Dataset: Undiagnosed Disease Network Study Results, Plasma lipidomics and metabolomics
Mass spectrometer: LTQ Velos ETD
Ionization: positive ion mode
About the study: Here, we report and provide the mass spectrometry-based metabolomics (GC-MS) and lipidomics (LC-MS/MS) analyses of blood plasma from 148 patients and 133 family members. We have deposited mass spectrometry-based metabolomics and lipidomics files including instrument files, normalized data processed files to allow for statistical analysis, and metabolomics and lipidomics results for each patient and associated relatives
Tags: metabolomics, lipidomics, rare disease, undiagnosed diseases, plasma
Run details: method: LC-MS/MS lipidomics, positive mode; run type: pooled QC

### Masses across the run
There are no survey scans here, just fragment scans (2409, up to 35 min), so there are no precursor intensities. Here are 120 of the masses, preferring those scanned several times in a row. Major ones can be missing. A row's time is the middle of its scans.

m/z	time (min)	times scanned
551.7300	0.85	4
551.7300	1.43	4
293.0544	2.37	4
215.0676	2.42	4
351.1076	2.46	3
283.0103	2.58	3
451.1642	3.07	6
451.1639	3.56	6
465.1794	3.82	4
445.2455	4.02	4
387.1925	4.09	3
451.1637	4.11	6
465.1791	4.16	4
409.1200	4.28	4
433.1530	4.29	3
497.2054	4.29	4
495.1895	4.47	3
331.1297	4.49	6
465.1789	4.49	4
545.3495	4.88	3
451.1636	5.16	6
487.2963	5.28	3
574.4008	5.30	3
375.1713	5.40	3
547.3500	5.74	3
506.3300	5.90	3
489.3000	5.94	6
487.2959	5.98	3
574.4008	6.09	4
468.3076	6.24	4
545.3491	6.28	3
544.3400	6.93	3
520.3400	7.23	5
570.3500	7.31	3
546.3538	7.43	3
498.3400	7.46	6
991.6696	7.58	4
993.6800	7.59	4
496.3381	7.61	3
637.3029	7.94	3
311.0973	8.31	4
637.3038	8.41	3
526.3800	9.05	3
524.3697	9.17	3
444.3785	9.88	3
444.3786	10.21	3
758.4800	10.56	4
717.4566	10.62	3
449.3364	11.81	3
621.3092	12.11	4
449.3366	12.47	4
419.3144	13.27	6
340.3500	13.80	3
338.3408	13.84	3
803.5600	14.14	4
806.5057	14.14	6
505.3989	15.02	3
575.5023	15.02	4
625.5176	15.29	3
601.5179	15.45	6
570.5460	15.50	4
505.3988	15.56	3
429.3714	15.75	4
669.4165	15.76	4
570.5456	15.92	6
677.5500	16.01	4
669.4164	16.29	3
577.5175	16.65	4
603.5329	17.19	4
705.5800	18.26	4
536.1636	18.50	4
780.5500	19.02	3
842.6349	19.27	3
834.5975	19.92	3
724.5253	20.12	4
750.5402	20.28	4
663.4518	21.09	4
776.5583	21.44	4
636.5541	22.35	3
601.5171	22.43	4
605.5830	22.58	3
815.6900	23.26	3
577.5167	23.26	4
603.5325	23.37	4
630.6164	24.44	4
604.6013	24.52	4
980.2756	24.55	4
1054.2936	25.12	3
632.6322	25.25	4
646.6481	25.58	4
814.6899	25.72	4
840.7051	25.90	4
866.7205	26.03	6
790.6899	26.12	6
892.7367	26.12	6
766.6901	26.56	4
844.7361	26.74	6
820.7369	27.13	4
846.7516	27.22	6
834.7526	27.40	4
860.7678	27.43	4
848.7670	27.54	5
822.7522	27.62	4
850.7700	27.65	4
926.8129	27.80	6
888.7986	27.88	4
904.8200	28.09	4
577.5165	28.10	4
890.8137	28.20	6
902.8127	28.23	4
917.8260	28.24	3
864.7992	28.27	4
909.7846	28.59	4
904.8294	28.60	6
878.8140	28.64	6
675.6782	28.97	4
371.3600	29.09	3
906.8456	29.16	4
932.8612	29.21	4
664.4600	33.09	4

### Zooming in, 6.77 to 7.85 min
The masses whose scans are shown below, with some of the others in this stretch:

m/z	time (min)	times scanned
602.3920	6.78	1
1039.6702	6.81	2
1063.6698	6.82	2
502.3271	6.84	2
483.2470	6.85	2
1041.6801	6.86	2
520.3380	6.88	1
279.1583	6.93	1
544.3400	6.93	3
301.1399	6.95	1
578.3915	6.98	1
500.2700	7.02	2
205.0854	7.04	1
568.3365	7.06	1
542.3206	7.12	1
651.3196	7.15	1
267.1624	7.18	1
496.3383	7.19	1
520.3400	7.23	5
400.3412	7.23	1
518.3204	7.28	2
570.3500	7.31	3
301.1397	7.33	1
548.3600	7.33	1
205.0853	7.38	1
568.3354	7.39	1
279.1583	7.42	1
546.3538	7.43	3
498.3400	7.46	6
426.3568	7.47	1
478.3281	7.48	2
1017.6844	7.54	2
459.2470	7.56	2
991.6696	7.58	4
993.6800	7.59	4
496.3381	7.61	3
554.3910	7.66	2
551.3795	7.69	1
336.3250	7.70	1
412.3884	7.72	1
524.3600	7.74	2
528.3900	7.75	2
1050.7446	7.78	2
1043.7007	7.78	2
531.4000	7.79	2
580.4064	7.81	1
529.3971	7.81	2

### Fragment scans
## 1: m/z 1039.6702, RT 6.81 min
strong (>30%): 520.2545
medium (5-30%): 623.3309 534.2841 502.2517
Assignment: Tentative composition C52H101N2O14P2+. This scan alone may not settle the call. Some main peaks are unassigned, so the spectrum may be mixed.

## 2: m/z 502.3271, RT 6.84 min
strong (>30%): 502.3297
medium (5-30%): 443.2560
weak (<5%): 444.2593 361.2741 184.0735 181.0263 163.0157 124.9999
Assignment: Tentative composition C26H49NO6P+.
Fragment ions:
m/z 124.9999 C2H6O4P+
m/z 163.0157 C5H8O4P+
m/z 181.0263 C5H10O5P+
m/z 184.0735 C5H15NO4P+
m/z 361.2741 C23H37O3+
m/z 443.2560 C23H40O6P+ (loss of C3H9N)
m/z 502.3297 C26H49NO6P+ precursor

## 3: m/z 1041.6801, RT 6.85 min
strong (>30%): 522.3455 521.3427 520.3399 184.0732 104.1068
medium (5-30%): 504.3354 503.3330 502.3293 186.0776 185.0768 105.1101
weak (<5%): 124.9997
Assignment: Tentative composition C52H101N2O14P2+. The selected precursor is its M+2 isotope peak.

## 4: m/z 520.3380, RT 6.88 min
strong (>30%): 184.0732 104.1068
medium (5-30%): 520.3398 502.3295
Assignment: Lipid: LPC 18:2 (C26H50NO7P, [M+H]+).
Fragment ions:
m/z 104.1068 C5H14NO+
m/z 184.0732 C5H15NO4P+
m/z 502.3295 C26H49NO6P+ (loss of H2O)
m/z 520.3398 C26H51NO7P+ precursor

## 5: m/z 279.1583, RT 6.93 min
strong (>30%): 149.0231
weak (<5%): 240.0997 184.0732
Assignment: [M+H]+ of C16H22O4; a weak lead is Dibutyl phthalate, CCCCOC(=O)c1ccccc1C(=O)OCCCC or something close to it. Likely class: Benzene and substituted derivatives.
Fragment ions:
m/z 149.0231 C8H5O3+

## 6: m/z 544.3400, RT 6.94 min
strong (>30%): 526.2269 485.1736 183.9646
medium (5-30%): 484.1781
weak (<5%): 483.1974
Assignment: Composition C28H51NO7P+; not identified further. This scan alone may not settle the call. Some main peaks are unassigned, so the spectrum may be mixed.

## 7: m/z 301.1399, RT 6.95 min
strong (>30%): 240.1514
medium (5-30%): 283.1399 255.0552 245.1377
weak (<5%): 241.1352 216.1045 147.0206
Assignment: Composition C16H22NaO4+; not identified further. This ion alone may not settle the call.

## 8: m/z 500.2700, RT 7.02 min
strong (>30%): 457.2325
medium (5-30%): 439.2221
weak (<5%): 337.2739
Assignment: Tentatively the lipid LPE 18:2 (C23H44NO7P, [M+Na]+).
Fragment ions:
m/z 337.2739 C21H37O3+
m/z 439.2221 C21H37NaO6P+ (loss of C2H7NO)
m/z 457.2325 C21H39NaO7P+ (loss of C2H5N)

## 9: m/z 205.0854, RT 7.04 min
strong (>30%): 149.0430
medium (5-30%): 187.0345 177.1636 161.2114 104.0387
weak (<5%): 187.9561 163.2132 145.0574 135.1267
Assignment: Tentative composition C12H13O3+. This scan alone may not settle the call. Some main peaks are unassigned, so the spectrum may be mixed.

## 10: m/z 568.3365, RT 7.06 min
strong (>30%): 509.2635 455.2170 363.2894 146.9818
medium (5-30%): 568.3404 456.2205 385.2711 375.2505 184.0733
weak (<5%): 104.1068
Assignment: Ion C28H52NNaO7P+, likely [M+Na]+ of C28H52NO7P; structure open. Likely class: Glycerophospholipids. This scan alone may not settle the call.
Fragment ions:
m/z 104.1068 C5H14NO+
m/z 146.9818 C2H5NaO4P+
m/z 363.2894 C23H39O3+
m/z 375.2505 C21H36NaO4+
m/z 455.2170 C21H37NaO7P+
m/z 509.2635 C25H43NaO7P+ (loss of C3H9N)
m/z 568.3404 C28H52NNaO7P+ precursor

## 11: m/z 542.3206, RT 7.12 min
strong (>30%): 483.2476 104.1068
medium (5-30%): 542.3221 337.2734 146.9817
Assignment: Ion C26H50NNaO7P+, likely [M+Na]+ of C26H50NO7P; structure open. Likely class: Glycerophospholipids.
Fragment ions:
m/z 104.1068 C5H14NO+
m/z 146.9817 C2H5NaO4P+
m/z 337.2734 C21H37O3+
m/z 483.2476 C23H41NaO7P+ (loss of C3H9N)
m/z 542.3221 C26H50NNaO7P+ precursor

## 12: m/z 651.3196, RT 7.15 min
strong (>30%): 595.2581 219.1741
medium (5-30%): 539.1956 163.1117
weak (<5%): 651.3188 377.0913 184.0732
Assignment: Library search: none. Candidate ion formulas, none certain: C30H51O15+, score 0.87. The first would be C30H50O15 as [M+H]+. If C30H51O15+: assigned product ions: 595.2581 C26H43O15+, 539.1956 C22H35O15+, 377.0913 C11H21O14+, 219.1741 C15H23O+, 163.1117 C11H15O+. Losses from the precursor: C4H8 to 595.2581.

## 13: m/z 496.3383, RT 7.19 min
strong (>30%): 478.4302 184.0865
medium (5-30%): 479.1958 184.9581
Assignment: Tentative composition C24H51NO7P+. Some main peaks are unassigned, so the spectrum may be mixed.

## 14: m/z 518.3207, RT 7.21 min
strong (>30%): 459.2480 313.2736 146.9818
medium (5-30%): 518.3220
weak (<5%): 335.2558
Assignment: Tentatively the lipid LPC 16:0 (C24H50NO7P, [M+Na]+).
Fragment ions:
m/z 146.9818 C2H5NaO4P+
m/z 313.2736 C19H37O3+
m/z 459.2480 C21H41NaO7P+ (loss of C3H9N)
m/z 518.3220 C24H50NNaO7P+ precursor

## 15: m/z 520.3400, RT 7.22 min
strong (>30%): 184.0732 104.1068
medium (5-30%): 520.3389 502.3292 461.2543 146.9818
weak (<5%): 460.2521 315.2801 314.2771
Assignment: Tentatively the lipid LPC 18:2 (C26H50NO7P, [M+H]+).
Fragment ions:
m/z 104.1068 C5H14NO+
m/z 184.0732 C5H15NO4P+
m/z 502.3292 C26H49NO6P+ (loss of H2O)
m/z 520.3389 C26H51NO7P+ precursor

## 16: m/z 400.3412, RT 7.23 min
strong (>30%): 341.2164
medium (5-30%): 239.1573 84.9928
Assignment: Tentative composition C23H46NO4+. Some main peaks are unassigned, so the spectrum may be mixed.

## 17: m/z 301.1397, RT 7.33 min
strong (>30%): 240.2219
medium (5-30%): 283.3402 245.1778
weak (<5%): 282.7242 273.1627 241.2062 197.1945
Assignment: Composition C16H22NaO4+; not identified further. This ion alone may not settle the call.

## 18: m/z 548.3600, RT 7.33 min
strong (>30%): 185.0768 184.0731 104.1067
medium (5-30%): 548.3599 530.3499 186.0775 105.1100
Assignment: Tentatively the lipid LPC 20:3 (C28H52NO7P, [M+H]+). The selected precursor is its M+2 isotope peak.

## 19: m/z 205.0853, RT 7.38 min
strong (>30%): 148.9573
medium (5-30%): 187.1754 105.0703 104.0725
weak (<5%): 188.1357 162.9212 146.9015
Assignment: Tentative composition C12H13O3+. This scan alone may not settle the call. Some main peaks are unassigned, so the spectrum may be mixed.

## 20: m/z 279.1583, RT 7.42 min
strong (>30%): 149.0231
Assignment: [M+H]+ of C16H22O4; a weak lead is Dibutyl phthalate, CCCCOC(=O)c1ccccc1C(=O)OCCCC or something close to it. Likely class: Benzene and substituted derivatives.
Fragment ions:
m/z 149.0231 C8H5O3+

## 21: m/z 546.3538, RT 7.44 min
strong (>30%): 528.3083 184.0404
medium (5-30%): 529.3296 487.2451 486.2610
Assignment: Tentative composition C28H53NO7P+. Some main peaks are unassigned, so the spectrum may be mixed.

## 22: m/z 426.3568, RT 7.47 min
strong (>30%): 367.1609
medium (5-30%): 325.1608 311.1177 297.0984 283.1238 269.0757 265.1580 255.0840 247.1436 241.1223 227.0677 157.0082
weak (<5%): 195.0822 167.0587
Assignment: Tentative composition C25H48NO4+. This scan alone may not settle the call. Some main peaks are unassigned, so the spectrum may be mixed.

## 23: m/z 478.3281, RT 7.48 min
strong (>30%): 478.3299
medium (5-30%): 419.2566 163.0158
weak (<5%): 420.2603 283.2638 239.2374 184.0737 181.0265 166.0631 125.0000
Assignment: Composition C24H49NO6P+; not identified further. Likely class: Glycerophospholipids.
Fragment ions:
m/z 125.0000 C2H6O4P+
m/z 163.0158 C5H8O4P+
m/z 181.0265 C5H10O5P+
m/z 184.0737 C5H15NO4P+
m/z 419.2566 C21H40O6P+ (loss of C3H9N)
m/z 478.3299 C24H49NO6P+ precursor

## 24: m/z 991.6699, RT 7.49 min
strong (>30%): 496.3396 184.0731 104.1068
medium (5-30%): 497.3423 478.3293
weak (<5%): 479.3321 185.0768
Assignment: Composition C48H101N2O14P2+; not identified further. Likely class: Glycerophospholipids.
Fragment ions:
m/z 104.1068 C5H14NO+
m/z 184.0731 C5H15NO4P+

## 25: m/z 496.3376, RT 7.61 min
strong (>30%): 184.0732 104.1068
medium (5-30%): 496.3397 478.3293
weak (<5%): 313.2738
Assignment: Lipid: LPC 16:0 (C24H50NO7P, [M+H]+).
Fragment ions:
m/z 104.1068 C5H14NO+
m/z 184.0732 C5H15NO4P+
m/z 478.3293 C24H49NO6P+ (loss of H2O)
m/z 496.3397 C24H51NO7P+ precursor

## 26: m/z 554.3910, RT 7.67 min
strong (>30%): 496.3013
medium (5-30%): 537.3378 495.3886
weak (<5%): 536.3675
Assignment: Tentative composition C26H57N3O7P+. This scan alone may not settle the call. Some main peaks are unassigned, so the spectrum may be mixed.

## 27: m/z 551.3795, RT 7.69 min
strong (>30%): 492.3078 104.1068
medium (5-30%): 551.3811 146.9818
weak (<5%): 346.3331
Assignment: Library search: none. Formula: undetermined. Losses from the precursor: C3H9N to 492.3078. Small ions: 104.1068 C5H14NO+. Commonly read as 104.1068 (choline), though other structures fit.

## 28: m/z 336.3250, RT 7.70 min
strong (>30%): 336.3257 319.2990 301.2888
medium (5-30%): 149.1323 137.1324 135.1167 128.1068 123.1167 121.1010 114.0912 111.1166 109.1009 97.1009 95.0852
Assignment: Composition C22H42NO+; not identified further.
Fragment ions:
m/z 95.0852 C7H11+
m/z 97.1009 C7H13+
m/z 109.1009 C8H13+
m/z 111.1166 C8H15+
m/z 114.0912 C6H12NO+
m/z 121.1010 C9H13+
m/z 123.1167 C9H15+
m/z 128.1068 C7H14NO+
m/z 135.1167 C10H15+
m/z 137.1324 C10H17+
m/z 149.1323 C11H17+
m/z 301.2888 C22H37+ (loss of H2O + NH3)
m/z 319.2990 C22H39O+ (loss of NH3)
m/z 336.3257 C22H42NO+ precursor

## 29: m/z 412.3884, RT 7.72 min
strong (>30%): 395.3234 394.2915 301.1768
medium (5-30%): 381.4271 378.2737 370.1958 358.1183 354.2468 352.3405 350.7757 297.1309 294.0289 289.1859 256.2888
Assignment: Tentative composition C24H50N3O2+. This scan alone may not settle the call. Some main peaks are unassigned, so the spectrum may be mixed.

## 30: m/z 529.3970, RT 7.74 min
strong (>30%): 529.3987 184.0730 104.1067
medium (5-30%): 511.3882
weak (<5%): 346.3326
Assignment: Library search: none. Candidate ion formulas, none certain: C32H53N2O4+, score 0.57; C25H58N2O7P+, score 0.38. The first would be C32H52N2O4 as [M+H]+. If C32H53N2O4+: peaks explained: 511.3882 C32H51N2O3+, 104.1067 C5H14NO+. Losses from the precursor: H2O to 511.3882.

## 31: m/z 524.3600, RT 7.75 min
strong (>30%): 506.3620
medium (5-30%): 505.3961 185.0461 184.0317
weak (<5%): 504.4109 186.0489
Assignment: Tentative composition C26H53NO7P+. The selected precursor is its M+2 isotope peak.

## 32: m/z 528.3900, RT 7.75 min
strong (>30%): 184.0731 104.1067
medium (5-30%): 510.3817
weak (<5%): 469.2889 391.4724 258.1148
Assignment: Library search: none. Formula: undetermined. Losses from the precursor: H2O to 510.3817. Small ions: 104.1067 C5H14NO+. Commonly read as 104.1067 (choline), though other structures fit.

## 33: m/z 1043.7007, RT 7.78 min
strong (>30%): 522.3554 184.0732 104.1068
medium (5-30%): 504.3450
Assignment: Composition C52H105N2O14P2+; not identified further. Likely class: Glycerophospholipids.
Fragment ions:
m/z 104.1068 C5H14NO+
m/z 184.0732 C5H15NO4P+

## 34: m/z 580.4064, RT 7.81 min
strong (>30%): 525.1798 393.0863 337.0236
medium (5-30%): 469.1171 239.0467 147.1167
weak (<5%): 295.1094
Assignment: Tentative composition C28H59N3O7P+. This scan alone may not settle the call. Some main peaks are unassigned, so the spectrum may be mixed.

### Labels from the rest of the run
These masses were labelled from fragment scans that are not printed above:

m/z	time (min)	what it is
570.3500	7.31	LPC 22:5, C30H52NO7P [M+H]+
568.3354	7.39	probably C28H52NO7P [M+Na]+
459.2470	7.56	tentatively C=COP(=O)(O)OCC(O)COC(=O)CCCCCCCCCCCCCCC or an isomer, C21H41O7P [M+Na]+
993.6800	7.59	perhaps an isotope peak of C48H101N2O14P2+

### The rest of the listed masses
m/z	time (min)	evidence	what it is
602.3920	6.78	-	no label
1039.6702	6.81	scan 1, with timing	probably [2M+H]+ of the molecule that gives 520.3380 (LPC 18:2)
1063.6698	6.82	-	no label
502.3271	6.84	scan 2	tentatively C26H49NO6P+
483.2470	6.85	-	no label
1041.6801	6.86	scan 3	perhaps an isotope peak of C52H101N2O14P2+
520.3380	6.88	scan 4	LPC 18:2, C26H50NO7P [M+H]+
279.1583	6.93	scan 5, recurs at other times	tentatively Dibutyl phthalate or an isomer, C16H22O4 [M+H]+, usually a lab contaminant (perhaps background, or a peak's tail)
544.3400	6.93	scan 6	probably C28H51NO7P+ (the spectrum may be mixed)
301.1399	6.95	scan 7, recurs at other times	probably C16H22NaO4+ (perhaps background, or a peak's tail)
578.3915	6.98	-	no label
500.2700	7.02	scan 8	tentatively LPE 18:2, C23H44NO7P [M+Na]+
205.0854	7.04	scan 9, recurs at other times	tentatively C12H13O3+ (the spectrum may be mixed) (perhaps background, or a peak's tail)
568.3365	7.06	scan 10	probably C28H52NO7P [M+Na]+
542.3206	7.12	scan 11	probably C26H50NO7P [M+Na]+
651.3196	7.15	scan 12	no label
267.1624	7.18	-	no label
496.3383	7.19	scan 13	tentatively C24H51NO7P+ (the spectrum may be mixed)
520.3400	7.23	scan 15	tentatively LPC 18:2, C26H50NO7P [M+H]+
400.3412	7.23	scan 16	tentatively C23H46NO4+ (the spectrum may be mixed)
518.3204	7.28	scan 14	tentatively LPC 16:0, C24H50NO7P [M+Na]+
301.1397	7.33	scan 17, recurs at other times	probably C16H22NaO4+ (perhaps background, or a peak's tail)
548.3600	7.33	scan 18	perhaps an isotope peak of C28H53NO7P+
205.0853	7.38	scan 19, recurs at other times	tentatively C12H13O3+ (the spectrum may be mixed) (perhaps background, or a peak's tail)
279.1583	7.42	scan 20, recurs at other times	tentatively Dibutyl phthalate or an isomer, C16H22O4 [M+H]+, usually a lab contaminant (perhaps background, or a peak's tail)
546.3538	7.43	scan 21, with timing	probably [M+H]+ of the molecule that gives 568.3354 (C28H52NO7P)
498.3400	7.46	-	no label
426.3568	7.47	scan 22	tentatively C25H48NO4+ (the spectrum may be mixed)
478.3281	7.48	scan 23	C24H49NO6P+
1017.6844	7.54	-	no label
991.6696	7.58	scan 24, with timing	probably [2M+H]+ of the molecule that gives 496.3381 (LPC 16:0)
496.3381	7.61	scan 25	LPC 16:0, C24H50NO7P [M+H]+
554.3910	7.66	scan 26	tentatively C26H57N3O7P+ (the spectrum may be mixed)
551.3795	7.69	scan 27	no label
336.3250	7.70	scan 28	C22H42NO+
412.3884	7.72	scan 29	tentatively C24H50N3O2+ (the spectrum may be mixed)
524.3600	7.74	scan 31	perhaps an isotope peak of C26H53NO7P+
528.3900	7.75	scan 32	no label
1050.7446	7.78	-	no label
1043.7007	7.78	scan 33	C52H105N2O14P2+
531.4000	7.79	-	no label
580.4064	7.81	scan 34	tentatively C28H59N3O7P+ (the spectrum may be mixed)
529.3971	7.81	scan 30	no label

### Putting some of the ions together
- At 6.88 min, 2 masses probably come from one molecule, LPC 18:2 (C26H50NO7P): 520.3380 [M+H]+ and 1039.6702 [2M+H]+.
- At 7.39 min, 2 masses probably come from one molecule, C28H52NO7P: 568.3354 [M+Na]+ and 546.3538 [M+H]+.
- At 7.61 min, 2 masses probably come from one molecule, LPC 16:0 (C24H50NO7P): 496.3381 [M+H]+ and 991.6696 [2M+H]+.